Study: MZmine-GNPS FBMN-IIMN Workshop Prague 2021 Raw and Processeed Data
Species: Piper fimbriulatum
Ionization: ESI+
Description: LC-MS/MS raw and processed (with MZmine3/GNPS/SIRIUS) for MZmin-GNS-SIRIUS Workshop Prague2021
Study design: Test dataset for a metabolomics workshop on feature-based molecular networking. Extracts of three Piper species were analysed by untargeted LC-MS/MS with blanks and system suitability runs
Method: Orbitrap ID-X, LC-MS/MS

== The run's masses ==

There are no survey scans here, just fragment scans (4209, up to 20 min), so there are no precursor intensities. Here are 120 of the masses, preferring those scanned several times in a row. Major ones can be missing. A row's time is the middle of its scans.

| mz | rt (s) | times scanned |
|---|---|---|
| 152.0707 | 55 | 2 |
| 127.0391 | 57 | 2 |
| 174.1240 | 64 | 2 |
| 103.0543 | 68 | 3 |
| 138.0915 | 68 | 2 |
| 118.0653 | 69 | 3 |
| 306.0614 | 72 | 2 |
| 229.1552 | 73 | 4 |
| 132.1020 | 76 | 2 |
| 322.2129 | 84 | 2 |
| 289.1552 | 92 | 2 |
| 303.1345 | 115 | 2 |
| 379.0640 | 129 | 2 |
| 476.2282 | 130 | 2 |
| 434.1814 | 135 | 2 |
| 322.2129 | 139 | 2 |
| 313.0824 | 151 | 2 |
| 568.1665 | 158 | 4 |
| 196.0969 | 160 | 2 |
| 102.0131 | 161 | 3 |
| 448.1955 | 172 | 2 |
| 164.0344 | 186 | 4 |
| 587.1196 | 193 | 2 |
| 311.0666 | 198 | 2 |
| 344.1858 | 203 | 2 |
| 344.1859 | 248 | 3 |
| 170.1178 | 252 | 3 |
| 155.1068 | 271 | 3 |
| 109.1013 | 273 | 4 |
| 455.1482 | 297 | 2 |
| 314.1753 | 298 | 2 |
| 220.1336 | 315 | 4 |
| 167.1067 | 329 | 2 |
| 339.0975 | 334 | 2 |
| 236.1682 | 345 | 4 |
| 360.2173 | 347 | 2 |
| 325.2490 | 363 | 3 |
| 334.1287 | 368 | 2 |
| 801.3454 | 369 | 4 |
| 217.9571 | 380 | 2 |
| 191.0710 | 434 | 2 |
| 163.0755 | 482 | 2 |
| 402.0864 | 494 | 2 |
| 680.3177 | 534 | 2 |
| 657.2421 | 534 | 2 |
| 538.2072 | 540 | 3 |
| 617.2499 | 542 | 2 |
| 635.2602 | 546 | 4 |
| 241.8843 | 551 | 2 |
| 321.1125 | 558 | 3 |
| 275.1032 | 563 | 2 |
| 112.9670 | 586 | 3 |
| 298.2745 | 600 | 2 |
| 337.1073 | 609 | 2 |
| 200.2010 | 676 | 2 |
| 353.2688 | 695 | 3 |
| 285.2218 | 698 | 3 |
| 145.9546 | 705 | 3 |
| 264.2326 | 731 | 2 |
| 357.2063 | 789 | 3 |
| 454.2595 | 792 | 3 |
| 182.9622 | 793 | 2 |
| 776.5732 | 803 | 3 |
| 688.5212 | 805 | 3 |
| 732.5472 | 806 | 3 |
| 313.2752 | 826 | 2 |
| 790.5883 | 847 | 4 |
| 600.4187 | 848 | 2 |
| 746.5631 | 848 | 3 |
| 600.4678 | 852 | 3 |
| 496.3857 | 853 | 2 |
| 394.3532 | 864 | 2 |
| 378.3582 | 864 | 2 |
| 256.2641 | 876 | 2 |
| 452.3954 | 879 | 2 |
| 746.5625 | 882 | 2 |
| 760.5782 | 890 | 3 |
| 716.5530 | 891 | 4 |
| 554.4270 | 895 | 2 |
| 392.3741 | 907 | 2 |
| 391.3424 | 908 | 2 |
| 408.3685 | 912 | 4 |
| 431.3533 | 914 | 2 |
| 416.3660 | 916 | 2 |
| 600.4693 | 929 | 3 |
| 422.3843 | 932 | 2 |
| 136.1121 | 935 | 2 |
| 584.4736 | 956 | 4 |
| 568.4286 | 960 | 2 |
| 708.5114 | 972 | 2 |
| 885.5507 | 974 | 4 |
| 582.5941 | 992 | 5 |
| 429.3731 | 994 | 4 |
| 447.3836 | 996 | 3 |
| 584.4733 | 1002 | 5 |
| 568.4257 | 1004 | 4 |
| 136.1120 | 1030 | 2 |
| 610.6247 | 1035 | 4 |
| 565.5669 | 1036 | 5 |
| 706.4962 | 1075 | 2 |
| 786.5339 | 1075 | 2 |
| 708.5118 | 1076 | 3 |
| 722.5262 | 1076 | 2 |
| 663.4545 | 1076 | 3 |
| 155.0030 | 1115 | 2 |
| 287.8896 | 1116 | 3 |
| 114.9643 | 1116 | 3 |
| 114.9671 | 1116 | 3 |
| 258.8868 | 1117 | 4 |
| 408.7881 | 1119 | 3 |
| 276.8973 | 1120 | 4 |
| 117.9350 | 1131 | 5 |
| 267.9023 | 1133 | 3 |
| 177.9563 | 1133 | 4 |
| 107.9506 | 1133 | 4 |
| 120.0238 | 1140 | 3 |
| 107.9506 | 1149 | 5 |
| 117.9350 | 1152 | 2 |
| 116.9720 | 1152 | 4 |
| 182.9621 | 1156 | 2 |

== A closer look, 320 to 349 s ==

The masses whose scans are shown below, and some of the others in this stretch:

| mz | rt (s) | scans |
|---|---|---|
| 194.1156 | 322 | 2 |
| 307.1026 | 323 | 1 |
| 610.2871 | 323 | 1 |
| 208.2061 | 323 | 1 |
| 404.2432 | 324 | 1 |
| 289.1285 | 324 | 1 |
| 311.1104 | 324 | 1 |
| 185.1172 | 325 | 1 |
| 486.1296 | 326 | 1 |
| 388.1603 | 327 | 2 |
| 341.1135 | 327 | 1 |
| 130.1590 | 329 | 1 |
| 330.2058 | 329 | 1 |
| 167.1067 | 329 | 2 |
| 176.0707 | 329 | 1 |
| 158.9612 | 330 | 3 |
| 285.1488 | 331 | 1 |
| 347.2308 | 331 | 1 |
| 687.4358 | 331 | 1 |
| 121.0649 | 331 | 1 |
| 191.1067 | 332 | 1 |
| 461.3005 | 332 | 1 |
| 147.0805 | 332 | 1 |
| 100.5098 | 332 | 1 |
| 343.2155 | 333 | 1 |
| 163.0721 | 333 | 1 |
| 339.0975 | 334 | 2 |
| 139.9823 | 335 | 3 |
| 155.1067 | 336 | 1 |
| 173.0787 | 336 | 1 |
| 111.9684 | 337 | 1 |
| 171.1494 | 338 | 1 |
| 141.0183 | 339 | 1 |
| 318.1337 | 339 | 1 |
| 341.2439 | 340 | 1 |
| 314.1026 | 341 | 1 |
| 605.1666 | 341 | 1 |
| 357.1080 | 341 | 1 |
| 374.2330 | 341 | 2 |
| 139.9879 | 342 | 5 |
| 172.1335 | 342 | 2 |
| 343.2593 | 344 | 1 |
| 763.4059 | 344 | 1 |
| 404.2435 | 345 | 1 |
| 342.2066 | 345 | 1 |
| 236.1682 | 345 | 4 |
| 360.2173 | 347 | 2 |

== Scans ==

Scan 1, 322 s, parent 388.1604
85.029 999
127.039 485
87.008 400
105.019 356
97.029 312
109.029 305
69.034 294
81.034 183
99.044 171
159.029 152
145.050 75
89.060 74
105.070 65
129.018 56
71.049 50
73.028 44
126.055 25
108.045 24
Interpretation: Ion C17H26NO9+, likely [M+NH4]+ of C17H22O9; structure open. Estimated probability 0.98. Class: Organooxygen compounds.
Ranked candidates for C17H22O9 [M+NH4]+:
  O=C(O)CC(=O)OCC1OC(OCCc2ccccc2)C(O)C(O)C1O (in silico): 15%
  other: 85%
Assigned peaks:
  69.034 C4H5O+
  71.049 C4H7O+
  73.028 C3H5O2+
  81.034 C5H5O+
  85.029 C4H5O2+
  87.008 C3H3O3+
  89.060 C4H9O2+
  97.029 C5H5O2+
  99.044 C5H7O2+
  105.019 C3H5O4+
  105.070 C8H9+
  109.029 C6H5O2+
  127.039 C6H7O3+
  129.018 C5H5O4+
  145.050 C6H9O4+
  159.029 C6H7O5+

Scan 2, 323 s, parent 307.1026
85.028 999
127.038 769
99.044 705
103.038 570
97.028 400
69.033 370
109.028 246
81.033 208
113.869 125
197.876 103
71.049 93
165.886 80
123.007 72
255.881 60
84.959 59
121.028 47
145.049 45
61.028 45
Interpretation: Composition C12H19O9+; not identified further. Estimated probability 1.00.
Assigned peaks:
  61.028 C2H5O2+
  69.033 C4H5O+
  71.049 C4H7O+
  81.033 C5H5O+
  85.028 C4H5O2+
  97.028 C5H5O2+
  99.044 C5H7O2+
  103.038 C4H7O3+
  109.028 C6H5O2+
  121.028 C7H5O2+
  127.038 C6H7O3+
  145.049 C6H9O4+

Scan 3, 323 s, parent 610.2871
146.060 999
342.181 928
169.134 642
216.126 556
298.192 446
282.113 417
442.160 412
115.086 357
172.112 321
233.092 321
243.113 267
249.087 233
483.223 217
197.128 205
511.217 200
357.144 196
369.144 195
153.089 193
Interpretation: Ion C31H40N5O8+, likely [M+H]+ of C31H39N5O8; structure open. Estimated probability 0.79.
Ranked candidates for C31H39N5O8 [M+H]+:
  CC(C)C(N)C(=O)N1CCCC1C(=O)NC1C(=O)NC(CO)C(=O)NC(C(=O)O)Cc2ccc(cc2)OC1c1ccccc1 (in silico): 11%
  other: 89%
Assigned peaks:
  115.086 C5H11N2O+
  146.060 C9H8NO+
  153.089 C7H11N3O+•
  169.134 C9H17N2O+
  172.112 C12H14N+
  197.128 C10H17N2O2+
  216.126 C13H16N2O+•
  233.092 C12H13N2O3+
  243.113 C14H15N2O2+
  249.087 C12H13N2O4+
  282.113 C17H16NO3+
  298.192 C18H24N3O+
  342.181 C19H24N3O3+
  357.144 C19H21N2O5+
  369.144 C20H21N2O5+
  442.160 C22H24N3O7+
  483.223 C25H31N4O6+
  511.217 C26H31N4O7+

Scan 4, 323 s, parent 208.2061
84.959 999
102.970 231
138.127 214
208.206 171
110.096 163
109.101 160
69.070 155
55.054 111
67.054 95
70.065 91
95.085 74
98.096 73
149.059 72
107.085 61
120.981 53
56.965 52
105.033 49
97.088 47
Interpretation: Ion formula probably C14H26N+. Some main peaks are unassigned, so the spectrum may be mixed.

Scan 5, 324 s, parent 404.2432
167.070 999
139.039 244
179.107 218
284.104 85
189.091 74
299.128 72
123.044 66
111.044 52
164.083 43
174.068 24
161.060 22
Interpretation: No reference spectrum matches. Candidate ion formulas, none certain: C23H34NO5+, score 0.87. Assuming C23H34NO5+: fragments: 189.091 C12H13O2+, 179.107 C11H15O2+, 167.070 C9H11O3+, 139.039 C7H7O3+, 123.044 C7H7O2+, 111.044 C6H7O2+.

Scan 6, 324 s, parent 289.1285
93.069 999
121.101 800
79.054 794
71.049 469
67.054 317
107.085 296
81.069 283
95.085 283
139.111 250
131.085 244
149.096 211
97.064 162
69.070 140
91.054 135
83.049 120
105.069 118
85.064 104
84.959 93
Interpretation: Ion C13H21O7+, likely [M+H]+ of C13H20O7; structure open. Estimated probability 0.97.
Assigned peaks:
  67.054 C5H7+
  69.070 C5H9+
  71.049 C4H7O+
  79.054 C6H7+
  81.069 C6H9+
  83.049 C5H7O+
  85.064 C5H9O+
  91.054 C7H7+
  93.069 C7H9+
  95.085 C7H11+
  97.064 C6H9O+
  105.069 C8H9+
  107.085 C8H11+
  121.101 C9H13+
  131.085 C10H11+
  139.111 C9H15O+
  149.096 C10H13O+

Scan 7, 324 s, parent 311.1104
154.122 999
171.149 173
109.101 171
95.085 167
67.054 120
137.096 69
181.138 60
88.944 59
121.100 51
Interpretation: Comes out with scan 6, and together they fit one molecule, C13H20O7, as [M+H]+ there and [M+Na]+ here. So this ion is probably C13H20NaO7+.

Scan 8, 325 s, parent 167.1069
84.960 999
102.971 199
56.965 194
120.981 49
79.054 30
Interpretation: Ion formula probably C10H15O2+. Another ion of the same compound would help confirm this. Some main peaks are unassigned, so the spectrum may be mixed.

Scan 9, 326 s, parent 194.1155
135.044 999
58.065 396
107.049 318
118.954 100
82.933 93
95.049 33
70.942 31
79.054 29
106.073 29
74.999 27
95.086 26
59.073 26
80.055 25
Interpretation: Ion C11H16NO2+, likely [M+H]+ of C11H15NO2; structure open. Estimated probability 0.85.
Ranked candidates for C11H15NO2 [M+H]+:
  Butyl 4-aminobenzoate, CCCCOC(=O)c1ccc(N)cc1: 28%
  pentyl pyridine-4-carboxylate, CCCCCOC(=O)c1ccncc1: 5%
  other: 67%
Assigned peaks:
  58.065 C3H8N+
  107.049 C7H7O+
  135.044 C8H7O2+

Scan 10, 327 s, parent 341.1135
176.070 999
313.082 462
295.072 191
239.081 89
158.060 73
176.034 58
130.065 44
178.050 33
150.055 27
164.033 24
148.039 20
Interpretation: Ion formula probably C18H17N2O5+. Estimated probability 0.65.
Assigned peaks:
  130.065 C9H8N+
  158.060 C10H8NO+
  176.034 C9H6NO3+
  176.070 C10H10NO2+
  239.081 C14H11N2O2+
  295.072 C16H11N2O4+
  313.082 C16H13N2O5+

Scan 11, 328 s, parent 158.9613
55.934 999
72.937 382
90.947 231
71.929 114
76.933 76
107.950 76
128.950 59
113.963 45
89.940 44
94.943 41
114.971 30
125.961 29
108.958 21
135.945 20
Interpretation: Reads as salt cluster ion. Estimated probability 0.80.

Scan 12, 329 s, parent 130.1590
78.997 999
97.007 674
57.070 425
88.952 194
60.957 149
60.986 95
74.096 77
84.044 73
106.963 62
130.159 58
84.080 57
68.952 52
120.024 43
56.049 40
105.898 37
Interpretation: Ion formula probably C8H20N+. Some main peaks are unassigned, so the spectrum may be mixed.

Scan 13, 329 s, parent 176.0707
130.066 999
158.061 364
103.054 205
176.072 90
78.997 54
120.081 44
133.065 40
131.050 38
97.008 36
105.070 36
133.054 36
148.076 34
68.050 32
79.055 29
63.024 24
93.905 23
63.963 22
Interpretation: Ion C10H10NO2+, likely [M+H]+ of C10H9NO2; structure open. Estimated probability 0.92.
Assigned peaks:
  103.054 C8H7+
  120.081 C8H10N+
  130.066 C9H8N+
  133.065 C9H9O+
  158.061 C10H8NO+
  176.072 C10H10NO2+ (precursor)

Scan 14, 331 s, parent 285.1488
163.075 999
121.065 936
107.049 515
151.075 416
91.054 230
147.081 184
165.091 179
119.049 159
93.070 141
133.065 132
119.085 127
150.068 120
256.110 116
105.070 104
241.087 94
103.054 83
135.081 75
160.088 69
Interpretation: Composition C18H21O3+; not identified further. Estimated probability 0.99.
Assigned peaks:
  91.054 C7H7+
  93.070 C7H9+
  103.054 C8H7+
  105.070 C8H9+
  107.049 C7H7O+
  119.049 C8H7O+
  119.085 C9H11+
  121.065 C8H9O+
  133.065 C9H9O+
  135.081 C9H11O+
  147.081 C10H11O+
  150.068 C9H10O2+•
  151.075 C9H11O2+
  163.075 C10H11O2+
  165.091 C10H13O2+

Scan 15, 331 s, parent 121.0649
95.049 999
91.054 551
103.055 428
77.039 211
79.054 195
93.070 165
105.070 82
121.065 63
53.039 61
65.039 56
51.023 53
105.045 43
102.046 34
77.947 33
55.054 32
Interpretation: Composition C8H9O+; not identified further. Estimated probability 1.00.
Assigned peaks:
  51.023 C4H3+
  53.039 C4H5+
  65.039 C5H5+
  77.039 C6H5+
  79.054 C6H7+
  91.054 C7H7+
  93.070 C7H9+
  95.049 C6H7O+
  103.055 C8H7+
  121.065 C8H9O+ (precursor)

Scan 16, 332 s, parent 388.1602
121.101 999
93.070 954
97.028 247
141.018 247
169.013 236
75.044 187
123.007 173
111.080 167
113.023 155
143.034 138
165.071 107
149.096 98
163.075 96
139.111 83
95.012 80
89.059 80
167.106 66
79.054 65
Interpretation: Ion C17H26NO9+, likely [M+NH4]+ of C17H22O9; structure open. Estimated probability 0.97.
Assigned peaks:
  75.044 C3H7O2+
  79.054 C6H7+
  89.059 C4H9O2+
  93.070 C7H9+
  95.012 C5H3O2+
  97.028 C5H5O2+
  111.080 C7H11O+
  113.023 C5H5O3+
  121.101 C9H13+
  139.111 C9H15O+
  141.018 C6H5O4+
  143.034 C6H7O4+
  149.096 C10H13O+
  163.075 C10H11O2+
  167.106 C10H15O2+
  169.013 C7H5O5+

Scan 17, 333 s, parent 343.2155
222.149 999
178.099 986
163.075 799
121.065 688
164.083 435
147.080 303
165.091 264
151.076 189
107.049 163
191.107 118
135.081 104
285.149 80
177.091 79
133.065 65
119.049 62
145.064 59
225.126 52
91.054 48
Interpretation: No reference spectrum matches. No confident formula. Fragments with one fitting formula: 165.091 C10H13O2+, 135.081 C9H11O+, 121.065 C8H9O+, 107.049 C7H7O+.

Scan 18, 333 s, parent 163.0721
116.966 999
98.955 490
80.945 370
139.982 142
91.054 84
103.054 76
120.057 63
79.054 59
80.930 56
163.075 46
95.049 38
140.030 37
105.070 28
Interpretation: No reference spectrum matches. No confident formula. Fragments with one fitting formula: 91.054 C7H7+, 79.054 C6H7+.

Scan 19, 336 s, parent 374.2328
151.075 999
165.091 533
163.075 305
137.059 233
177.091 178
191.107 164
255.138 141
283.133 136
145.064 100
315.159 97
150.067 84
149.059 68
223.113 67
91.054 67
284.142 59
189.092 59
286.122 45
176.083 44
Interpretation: Composition C22H32NO4+; not identified further. Estimated probability 0.93. Class: Stilbenes.
Assigned peaks:
  91.054 C7H7+
  137.059 C8H9O2+
  145.064 C10H9O+
  149.059 C9H9O2+
  151.075 C9H11O2+
  163.075 C10H11O2+
  165.091 C10H13O2+
  177.091 C11H13O2+
  189.092 C12H13O2+
  191.107 C12H15O2+
  315.159 C19H23O4+

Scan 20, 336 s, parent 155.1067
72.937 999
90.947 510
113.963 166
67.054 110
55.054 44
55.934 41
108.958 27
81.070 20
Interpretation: Ion C9H15O2+, likely [M+H]+ of C9H14O2; structure open. Some main peaks are unassigned, so the spectrum may be mixed.

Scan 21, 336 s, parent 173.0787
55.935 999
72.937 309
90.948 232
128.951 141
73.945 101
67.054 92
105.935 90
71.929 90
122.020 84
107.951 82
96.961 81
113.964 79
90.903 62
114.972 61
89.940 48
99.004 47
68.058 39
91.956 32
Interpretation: Reads as inorganic or metal-containing ion. Estimated probability 0.80.

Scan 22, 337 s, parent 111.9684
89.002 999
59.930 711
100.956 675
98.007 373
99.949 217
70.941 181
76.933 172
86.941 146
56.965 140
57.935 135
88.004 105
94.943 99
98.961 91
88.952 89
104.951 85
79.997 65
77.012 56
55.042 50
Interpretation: Reads as inorganic or metal-containing ion. Estimated probability 0.80.

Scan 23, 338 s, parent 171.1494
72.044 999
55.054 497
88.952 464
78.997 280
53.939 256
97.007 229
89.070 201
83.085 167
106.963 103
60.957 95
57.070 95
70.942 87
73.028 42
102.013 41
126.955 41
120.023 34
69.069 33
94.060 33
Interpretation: Ion C9H19N2O+, likely [M+H]+ of C9H18N2O; structure open. Estimated probability 0.97.
Ranked candidates for C9H18N2O [M+H]+:
  3-Cyclohexyl-1,1-dimethylurea, CN(C)C(=O)NC1CCCCC1: 38%
  other: 62%
Assigned peaks:
  55.054 C4H7+
  57.070 C4H9+
  72.044 C3H6NO+
  83.085 C6H11+
  89.070 C3H9N2O+

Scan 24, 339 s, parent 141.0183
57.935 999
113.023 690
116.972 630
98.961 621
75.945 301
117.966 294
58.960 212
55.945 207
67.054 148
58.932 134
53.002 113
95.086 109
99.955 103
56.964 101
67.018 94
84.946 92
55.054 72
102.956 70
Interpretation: Ion C6H5O4+, likely [M+H]+ of C6H4O4; structure open. Some main peaks are unassigned, so the spectrum may be mixed.

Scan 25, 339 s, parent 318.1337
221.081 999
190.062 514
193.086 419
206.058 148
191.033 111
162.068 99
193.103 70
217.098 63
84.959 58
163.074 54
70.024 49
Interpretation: [M+H]+, C17H19NO5, COc1cc(C=CC(=O)N2CCC=CC2=O)cc(OC)c1OC, Piperlongumine [level 2]. Class: Phenylpropanoids and polyketides > Cinnamic acids and derivatives.
Assigned peaks:
  190.062 C11H10O3+•
  191.033 C10H7O4+
  193.086 C11H13O3+ (piece *C=Cc1cc(OC)c(OC)c(OC)c1)
  206.058 C11H10O4+•
  221.081 C12H13O4+ (piece *C(=O)C=Cc1cc(OC)c(OC)c(OC)c1)

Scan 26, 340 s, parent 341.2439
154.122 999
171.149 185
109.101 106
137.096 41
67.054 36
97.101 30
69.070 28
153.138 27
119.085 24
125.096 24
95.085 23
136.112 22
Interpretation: Ion C18H33N2O4+, likely [M+H]+ of C18H32N2O4; structure open. Estimated probability 0.94. Class: Fatty Acyls.
Assigned peaks:
  109.101 C8H13+
  137.096 C9H13O+
  154.122 C9H16NO+
  171.149 C9H19N2O+

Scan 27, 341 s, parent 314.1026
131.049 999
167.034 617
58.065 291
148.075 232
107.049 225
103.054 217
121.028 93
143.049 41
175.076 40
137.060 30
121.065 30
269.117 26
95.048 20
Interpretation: Ion C17H16NO5+, likely [M+H]+ of C17H15NO5; structure open. Estimated probability 0.73.
Assigned peaks:
  58.065 C3H8N+
  103.054 C8H7+
  107.049 C7H7O+
  121.028 C7H5O2+
  131.049 C9H7O+
  143.049 C10H7O+
  148.075 C9H10NO+
  167.034 C8H7O4+

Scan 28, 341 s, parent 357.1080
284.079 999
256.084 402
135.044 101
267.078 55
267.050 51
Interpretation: Ion formula probably C18H17N2O6+. Another ion of the same compound would help confirm this. Estimated probability 0.75.
Assigned peaks:
  135.044 C8H7O2+
  256.084 C14H12N2O3+•
  284.079 C15H12N2O4+•

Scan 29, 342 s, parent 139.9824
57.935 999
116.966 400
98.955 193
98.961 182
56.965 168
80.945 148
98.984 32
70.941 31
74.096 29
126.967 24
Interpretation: Reads as inorganic or metal-containing ion. Estimated probability 0.80.

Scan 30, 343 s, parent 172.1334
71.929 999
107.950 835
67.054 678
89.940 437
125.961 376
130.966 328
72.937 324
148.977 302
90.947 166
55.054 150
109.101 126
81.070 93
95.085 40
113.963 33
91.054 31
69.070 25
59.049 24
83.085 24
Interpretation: Composition C9H18NO2+; not identified further. A better scan would help confirm this. Some main peaks are unassigned, so the spectrum may be mixed.

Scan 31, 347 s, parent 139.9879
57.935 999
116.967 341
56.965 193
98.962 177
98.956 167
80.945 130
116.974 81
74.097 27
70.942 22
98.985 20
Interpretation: Reads as inorganic or metal-containing ion. Estimated probability 0.80.

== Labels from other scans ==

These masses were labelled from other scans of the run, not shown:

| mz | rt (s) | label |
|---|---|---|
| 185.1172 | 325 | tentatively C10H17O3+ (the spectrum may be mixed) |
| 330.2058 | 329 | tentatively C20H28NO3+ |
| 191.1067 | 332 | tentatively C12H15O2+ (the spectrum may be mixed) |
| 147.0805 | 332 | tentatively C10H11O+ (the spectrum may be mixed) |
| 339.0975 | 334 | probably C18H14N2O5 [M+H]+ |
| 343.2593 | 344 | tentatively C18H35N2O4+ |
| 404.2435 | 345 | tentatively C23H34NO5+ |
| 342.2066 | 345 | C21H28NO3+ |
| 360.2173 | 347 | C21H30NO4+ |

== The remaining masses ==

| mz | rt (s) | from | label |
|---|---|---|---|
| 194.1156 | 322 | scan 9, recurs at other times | probably C11H15NO2 [M+H]+ (perhaps background, or a peak's tail) |
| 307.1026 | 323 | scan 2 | C12H19O9+ |
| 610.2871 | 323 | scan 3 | probably C31H39N5O8 [M+H]+ |
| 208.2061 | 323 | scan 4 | tentatively C14H26N+ (the spectrum may be mixed) |
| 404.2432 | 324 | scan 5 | unassigned |
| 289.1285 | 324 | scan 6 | probably C13H20O7 [M+H]+ |
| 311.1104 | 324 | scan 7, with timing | probably [M+Na]+ of the molecule that gives 289.1285 (C13H20O7) |
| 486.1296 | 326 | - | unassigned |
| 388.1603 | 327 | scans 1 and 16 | probably C17H22O9 [M+NH4]+ |
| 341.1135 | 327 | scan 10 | tentatively C18H17N2O5+ |
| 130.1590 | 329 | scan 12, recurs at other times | tentatively C8H20N+ (the spectrum may be mixed) (perhaps background, or a peak's tail) |
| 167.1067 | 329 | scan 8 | tentatively C10H15O2+ (the spectrum may be mixed) |
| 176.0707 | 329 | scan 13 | probably C10H9NO2 [M+H]+ |
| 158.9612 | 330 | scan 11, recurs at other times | probably a salt cluster ion (perhaps background, or a peak's tail) |
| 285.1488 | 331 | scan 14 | C18H21O3+ |
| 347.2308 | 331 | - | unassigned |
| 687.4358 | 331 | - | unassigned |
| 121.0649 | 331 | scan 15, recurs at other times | C8H9O+ (perhaps background, or a peak's tail) |
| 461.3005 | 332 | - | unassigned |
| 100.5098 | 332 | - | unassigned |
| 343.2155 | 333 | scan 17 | unassigned |
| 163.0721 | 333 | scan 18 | unassigned |
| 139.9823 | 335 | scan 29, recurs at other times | probably an inorganic or metal-containing ion (perhaps background, or a peak's tail) |
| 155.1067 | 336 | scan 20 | probably C9H14O2 [M+H]+ (the spectrum may be mixed) |
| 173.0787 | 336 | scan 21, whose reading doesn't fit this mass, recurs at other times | unassigned (perhaps background, or a peak's tail) |
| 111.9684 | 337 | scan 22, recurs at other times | probably an inorganic or metal-containing ion (perhaps background, or a peak's tail) |
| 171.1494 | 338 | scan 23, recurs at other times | probably C9H18N2O [M+H]+ (perhaps background, or a peak's tail) |
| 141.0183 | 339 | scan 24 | probably C6H4O4 [M+H]+ (the spectrum may be mixed) |
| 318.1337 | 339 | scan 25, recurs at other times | putatively Piperlongumine, C17H19NO5 [M+H]+ (perhaps background, or a peak's tail) |
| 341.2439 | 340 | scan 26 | probably C18H32N2O4 [M+H]+ |
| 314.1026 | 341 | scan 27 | probably C17H15NO5 [M+H]+ |
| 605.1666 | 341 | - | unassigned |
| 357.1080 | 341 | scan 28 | tentatively C18H17N2O6+ |
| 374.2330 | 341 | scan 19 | C22H32NO4+ |
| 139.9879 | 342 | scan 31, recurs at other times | probably an inorganic or metal-containing ion (perhaps background, or a peak's tail) |
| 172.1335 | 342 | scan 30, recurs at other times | probably C9H18NO2+ (the spectrum may be mixed) (perhaps background, or a peak's tail) |
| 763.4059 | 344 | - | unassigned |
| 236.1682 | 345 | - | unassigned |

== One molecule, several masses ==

- At 324 s, 2 masses probably come from one molecule, C13H20O7: 289.1285 [M+H]+ and 311.1104 [M+Na]+.